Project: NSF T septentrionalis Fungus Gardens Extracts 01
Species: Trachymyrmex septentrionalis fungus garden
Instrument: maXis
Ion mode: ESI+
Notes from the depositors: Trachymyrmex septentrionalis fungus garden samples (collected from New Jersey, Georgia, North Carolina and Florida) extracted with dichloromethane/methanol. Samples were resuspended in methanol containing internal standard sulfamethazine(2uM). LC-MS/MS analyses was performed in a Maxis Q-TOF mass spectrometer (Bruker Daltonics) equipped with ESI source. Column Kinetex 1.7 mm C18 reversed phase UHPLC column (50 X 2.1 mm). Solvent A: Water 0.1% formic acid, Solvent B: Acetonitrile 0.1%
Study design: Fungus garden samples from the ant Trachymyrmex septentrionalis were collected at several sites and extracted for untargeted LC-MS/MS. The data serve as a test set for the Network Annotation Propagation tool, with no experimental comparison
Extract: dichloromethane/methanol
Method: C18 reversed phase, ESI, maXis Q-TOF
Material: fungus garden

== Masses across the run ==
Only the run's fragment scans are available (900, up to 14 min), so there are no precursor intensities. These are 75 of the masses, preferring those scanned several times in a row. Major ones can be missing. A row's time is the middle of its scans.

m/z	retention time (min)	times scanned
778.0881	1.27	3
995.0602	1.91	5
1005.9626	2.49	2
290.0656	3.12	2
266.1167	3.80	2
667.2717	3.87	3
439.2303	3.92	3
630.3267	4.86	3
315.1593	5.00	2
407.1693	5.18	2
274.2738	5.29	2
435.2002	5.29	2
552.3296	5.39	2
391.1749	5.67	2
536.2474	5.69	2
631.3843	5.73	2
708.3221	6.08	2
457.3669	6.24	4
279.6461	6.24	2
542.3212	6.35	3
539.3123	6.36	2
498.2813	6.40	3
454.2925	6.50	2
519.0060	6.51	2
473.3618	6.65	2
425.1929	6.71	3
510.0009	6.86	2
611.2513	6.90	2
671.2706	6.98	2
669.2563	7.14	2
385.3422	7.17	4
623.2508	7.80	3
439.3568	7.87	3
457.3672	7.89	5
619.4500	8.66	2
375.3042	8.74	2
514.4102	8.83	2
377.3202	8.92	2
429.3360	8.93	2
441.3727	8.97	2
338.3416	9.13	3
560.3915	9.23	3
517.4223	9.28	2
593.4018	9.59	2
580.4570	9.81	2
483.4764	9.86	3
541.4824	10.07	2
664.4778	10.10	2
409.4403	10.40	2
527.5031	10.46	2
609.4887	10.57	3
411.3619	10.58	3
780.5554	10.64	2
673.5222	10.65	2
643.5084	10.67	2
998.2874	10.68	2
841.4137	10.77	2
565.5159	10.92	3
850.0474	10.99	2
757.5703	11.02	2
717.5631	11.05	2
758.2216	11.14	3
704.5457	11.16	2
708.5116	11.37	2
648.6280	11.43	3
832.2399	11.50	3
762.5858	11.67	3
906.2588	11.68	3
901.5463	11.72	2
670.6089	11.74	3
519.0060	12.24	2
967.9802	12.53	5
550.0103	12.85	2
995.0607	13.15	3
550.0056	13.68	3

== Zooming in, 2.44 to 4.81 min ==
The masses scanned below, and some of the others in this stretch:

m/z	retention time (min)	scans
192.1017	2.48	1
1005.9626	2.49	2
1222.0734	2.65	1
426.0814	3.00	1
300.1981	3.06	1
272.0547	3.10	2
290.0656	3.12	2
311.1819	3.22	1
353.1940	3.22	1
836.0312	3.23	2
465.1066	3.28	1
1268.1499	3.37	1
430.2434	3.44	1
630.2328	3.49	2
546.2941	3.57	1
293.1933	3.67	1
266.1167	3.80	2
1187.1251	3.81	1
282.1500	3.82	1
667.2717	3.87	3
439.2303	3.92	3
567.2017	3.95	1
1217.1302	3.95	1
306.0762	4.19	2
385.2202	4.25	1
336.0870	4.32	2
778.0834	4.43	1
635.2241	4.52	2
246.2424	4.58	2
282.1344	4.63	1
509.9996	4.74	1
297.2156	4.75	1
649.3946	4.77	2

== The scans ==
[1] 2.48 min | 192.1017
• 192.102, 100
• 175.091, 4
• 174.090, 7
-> Best ion formula, uncertain: C11H14NO2+. A better scan would help confirm this.
Fragment ions:
- 174.090: C11H12NO+
- 192.102: C11H14NO2+ precursor

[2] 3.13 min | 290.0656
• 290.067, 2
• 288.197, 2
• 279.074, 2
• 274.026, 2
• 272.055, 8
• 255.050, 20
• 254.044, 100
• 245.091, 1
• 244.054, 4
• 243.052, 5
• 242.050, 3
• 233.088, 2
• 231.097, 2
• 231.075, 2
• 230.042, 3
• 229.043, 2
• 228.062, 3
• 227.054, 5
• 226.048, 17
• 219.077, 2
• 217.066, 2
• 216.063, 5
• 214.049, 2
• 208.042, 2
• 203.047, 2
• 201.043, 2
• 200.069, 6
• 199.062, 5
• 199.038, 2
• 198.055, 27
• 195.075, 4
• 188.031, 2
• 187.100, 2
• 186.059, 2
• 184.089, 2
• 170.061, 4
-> Likely formula C14H11NO6 ([M+H]+, ion C14H12NO6+). Likely class: Benzene and substituted derivatives.
Candidates for C14H11NO6 [M+H]+, with the chance of each:
- 5-(3-carboxy-4-hydroxyanilino)-2-hydroxybenzoic acid, O=C(O)c1cc(Nc2ccc(O)c(C(=O)O)c2)ccc1O, p=18%
- none of these, p=82%
Fragment ions:
- 198.055: C12H8NO2+
- 226.048: C10H10O6+•
- 254.044: C14H8NO4+
- 272.055: C14H10NO5+
- 290.067: C14H12NO6+ precursor

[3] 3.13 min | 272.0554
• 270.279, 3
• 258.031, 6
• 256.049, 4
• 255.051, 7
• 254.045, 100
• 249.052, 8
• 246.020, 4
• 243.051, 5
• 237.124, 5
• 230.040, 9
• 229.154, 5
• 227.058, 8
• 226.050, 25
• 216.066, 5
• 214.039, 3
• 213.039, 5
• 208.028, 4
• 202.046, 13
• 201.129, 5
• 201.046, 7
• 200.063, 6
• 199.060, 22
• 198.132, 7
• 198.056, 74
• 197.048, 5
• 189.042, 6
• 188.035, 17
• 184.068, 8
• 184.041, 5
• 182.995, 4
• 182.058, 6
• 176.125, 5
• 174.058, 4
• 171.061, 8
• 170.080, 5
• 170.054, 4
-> Likely formula C14H9NO5 ([M+H]+, ion C14H10NO5+).
Fragment ions:
- 188.035: C10H6NO3+
- 198.056: C12H8NO2+
- 216.066: C12H10NO3+
- 226.050: C13H8NO3+
- 254.045: C14H8NO4+

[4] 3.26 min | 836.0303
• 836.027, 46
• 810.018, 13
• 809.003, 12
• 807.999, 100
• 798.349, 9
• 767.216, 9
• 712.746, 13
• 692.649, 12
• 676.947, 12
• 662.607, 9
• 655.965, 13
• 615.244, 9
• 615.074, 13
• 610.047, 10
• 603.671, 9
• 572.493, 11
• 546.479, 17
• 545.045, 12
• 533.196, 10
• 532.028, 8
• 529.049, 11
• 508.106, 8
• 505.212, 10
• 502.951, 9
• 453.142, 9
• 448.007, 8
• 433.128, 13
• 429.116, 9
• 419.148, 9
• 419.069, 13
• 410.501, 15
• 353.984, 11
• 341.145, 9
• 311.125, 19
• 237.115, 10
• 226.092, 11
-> Losses from the precursor: C2H4 to 807.999, C6H12O6 to 655.965.

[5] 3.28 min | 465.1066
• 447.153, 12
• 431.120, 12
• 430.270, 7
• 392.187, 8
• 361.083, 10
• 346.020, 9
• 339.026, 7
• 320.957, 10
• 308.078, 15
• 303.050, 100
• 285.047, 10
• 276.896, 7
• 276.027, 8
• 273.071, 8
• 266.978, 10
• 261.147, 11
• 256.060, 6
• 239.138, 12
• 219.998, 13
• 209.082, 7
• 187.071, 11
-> Losses from the precursor: H2S to 431.120. Ranked ion formulas (unconfirmed): C19H21N4O8S+ 0.27.

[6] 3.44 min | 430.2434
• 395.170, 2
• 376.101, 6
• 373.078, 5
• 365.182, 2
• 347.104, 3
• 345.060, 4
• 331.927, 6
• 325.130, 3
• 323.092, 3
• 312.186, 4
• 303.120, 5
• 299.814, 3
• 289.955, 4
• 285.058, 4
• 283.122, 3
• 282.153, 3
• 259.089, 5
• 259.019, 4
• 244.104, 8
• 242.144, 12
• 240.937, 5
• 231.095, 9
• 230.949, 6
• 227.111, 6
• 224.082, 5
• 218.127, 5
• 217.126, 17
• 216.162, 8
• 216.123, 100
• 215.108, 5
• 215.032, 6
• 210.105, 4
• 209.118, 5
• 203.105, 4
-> Best ion formula, uncertain: C21H36NO8+. A better scan would help confirm this.
Fragment ions:
- 209.118: C12H17O3+
- 216.123: C10H18NO4+
- 227.111: C8H19O7+

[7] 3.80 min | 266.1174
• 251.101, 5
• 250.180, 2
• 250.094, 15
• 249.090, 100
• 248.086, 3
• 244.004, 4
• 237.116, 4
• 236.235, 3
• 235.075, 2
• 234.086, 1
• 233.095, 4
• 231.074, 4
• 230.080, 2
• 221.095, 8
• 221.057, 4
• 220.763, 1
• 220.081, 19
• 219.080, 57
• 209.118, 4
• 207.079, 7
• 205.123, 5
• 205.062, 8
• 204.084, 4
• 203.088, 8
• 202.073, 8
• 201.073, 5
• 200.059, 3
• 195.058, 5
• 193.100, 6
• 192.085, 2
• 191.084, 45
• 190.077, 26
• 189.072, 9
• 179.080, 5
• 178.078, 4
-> Best ion formula, uncertain: C17H16NO2+. This spectrum alone may not be enough to confirm it.
Fragment ions:
- 190.077: C15H10+•
- 193.100: C15H13+
- 219.080: C16H11O+
- 221.095: C16H13O+
- 249.090: C17H13O2+

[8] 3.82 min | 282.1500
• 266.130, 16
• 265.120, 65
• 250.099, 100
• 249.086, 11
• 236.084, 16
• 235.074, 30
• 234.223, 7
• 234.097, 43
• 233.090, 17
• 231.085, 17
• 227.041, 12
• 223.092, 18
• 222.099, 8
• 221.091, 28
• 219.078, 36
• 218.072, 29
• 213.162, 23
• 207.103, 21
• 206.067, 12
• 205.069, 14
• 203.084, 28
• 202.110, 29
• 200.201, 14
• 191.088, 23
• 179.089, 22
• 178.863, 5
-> Best ion formula, uncertain: C18H20NO2+. A better scan would help confirm this. Much of the strong signal is not assigned to this ion.

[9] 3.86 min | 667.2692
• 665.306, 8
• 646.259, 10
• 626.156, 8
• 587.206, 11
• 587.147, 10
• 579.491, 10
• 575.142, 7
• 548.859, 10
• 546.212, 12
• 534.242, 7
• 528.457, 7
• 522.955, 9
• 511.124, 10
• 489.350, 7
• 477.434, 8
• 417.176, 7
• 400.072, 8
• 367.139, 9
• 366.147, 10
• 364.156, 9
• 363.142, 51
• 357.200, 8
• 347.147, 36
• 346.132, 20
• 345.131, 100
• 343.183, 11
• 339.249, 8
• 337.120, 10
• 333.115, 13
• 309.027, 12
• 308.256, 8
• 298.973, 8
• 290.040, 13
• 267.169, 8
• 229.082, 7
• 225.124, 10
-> Best ion formula, uncertain: C34H44NaO12+. A better scan would help confirm this.
Fragment ions:
- 225.124: C14H18NaO+
- 229.082: C12H14NaO3+
- 290.040: C12H11NaO7+•
- 333.115: C12H22NaO9+
- 337.120: C22H18NaO2+
- 339.249: C18H36NaO4+
- 345.131: C17H22NaO6+
- 347.147: C17H24NaO6+
- 363.142: C17H24NaO7+
- 367.139: C18H23O8+
- 417.176: C19H29O10+

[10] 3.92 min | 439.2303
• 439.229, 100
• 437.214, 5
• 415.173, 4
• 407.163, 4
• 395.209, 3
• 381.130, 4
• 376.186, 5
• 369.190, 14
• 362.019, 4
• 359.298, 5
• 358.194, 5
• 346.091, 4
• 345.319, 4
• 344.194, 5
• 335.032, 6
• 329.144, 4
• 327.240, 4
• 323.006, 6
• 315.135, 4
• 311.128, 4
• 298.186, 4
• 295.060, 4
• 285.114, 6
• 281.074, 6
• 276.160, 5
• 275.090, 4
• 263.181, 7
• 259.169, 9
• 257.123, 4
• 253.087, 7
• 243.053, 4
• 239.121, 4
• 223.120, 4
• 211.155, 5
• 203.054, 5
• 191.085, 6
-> Best ion formula, uncertain: C21H36NaO8+. A better scan would help confirm this.

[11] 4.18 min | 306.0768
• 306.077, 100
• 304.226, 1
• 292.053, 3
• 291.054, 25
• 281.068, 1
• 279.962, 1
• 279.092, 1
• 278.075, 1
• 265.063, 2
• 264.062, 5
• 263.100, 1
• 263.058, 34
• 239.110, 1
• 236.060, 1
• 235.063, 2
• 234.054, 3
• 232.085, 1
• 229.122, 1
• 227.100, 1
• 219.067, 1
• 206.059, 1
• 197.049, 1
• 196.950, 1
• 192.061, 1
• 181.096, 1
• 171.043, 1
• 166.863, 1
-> Ranked ion formulas (unconfirmed): C15H13FNO5+ 0.29.

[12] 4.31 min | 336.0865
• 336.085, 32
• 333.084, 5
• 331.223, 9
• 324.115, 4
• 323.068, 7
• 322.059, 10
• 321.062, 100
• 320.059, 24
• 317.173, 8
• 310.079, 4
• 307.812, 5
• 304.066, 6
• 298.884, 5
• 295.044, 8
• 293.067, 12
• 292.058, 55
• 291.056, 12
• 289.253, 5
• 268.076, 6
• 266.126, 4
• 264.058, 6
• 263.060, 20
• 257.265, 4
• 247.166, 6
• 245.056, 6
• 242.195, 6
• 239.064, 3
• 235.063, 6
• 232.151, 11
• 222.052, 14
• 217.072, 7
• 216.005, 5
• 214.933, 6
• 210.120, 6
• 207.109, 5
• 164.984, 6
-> Best ion formula, uncertain: C19H14NO5+.
Fragment ions:
- 222.052: C11H10O5+•
- 293.067: C17H11NO4+•
- 321.062: C18H11NO5+•
- 336.085: C19H14NO5+ precursor

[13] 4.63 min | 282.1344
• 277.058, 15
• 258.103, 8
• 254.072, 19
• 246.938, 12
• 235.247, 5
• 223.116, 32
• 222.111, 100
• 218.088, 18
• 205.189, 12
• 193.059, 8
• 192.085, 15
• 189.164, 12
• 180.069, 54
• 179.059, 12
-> Best ion formula, uncertain: C14H20NO5+. A better scan would help confirm this. Much of the strong signal is not assigned to this ion.

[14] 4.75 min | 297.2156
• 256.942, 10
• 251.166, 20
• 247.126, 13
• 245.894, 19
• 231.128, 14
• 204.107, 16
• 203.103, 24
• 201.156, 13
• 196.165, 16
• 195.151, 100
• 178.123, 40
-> Best ion formula, uncertain: C16H29N2O3+. A better scan would help confirm this.

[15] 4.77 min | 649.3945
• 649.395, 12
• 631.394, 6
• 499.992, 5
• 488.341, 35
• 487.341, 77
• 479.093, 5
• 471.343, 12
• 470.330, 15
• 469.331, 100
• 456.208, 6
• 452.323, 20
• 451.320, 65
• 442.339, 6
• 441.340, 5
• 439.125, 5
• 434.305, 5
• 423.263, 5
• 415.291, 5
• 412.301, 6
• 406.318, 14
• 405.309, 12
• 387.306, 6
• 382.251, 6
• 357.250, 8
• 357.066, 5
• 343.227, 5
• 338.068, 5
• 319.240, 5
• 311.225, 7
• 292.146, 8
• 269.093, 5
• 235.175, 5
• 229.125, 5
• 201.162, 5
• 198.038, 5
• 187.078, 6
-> Likely formula C36H56O10 ([M+H]+, ion C36H57O10+).
Fragment ions:
- 343.227: C22H31O3+
- 451.320: C30H43O3+
- 469.331: C30H45O4+
- 487.341: C30H47O5+
- 649.395: C36H57O10+ precursor

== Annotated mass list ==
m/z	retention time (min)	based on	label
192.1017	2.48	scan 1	tentatively C11H14NO2+
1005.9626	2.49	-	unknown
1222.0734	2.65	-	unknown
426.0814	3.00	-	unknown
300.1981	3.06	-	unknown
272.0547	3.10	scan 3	probably C14H9NO5 [M+H]+
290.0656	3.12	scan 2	probably C14H11NO6 [M+H]+
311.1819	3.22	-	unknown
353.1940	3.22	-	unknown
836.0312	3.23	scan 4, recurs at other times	unknown (perhaps background, or a peak's tail)
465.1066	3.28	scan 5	unknown
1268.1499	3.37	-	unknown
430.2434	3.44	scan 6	tentatively C21H36NO8+
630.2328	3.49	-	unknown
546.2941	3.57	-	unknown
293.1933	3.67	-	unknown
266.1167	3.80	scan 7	tentatively C17H16NO2+
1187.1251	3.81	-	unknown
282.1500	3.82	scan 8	tentatively C18H20NO2+ (the spectrum may be mixed)
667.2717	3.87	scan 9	tentatively C34H44NaO12+
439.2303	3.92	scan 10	tentatively C21H36NaO8+
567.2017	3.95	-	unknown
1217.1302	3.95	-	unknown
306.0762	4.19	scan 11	unknown
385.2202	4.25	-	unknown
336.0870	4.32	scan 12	tentatively C19H14NO5+
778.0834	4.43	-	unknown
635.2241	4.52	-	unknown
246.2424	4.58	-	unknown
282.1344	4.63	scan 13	tentatively C14H20NO5+ (the spectrum may be mixed)
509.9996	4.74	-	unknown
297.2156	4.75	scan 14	tentatively C16H29N2O3+
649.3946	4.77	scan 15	probably C36H56O10 [M+H]+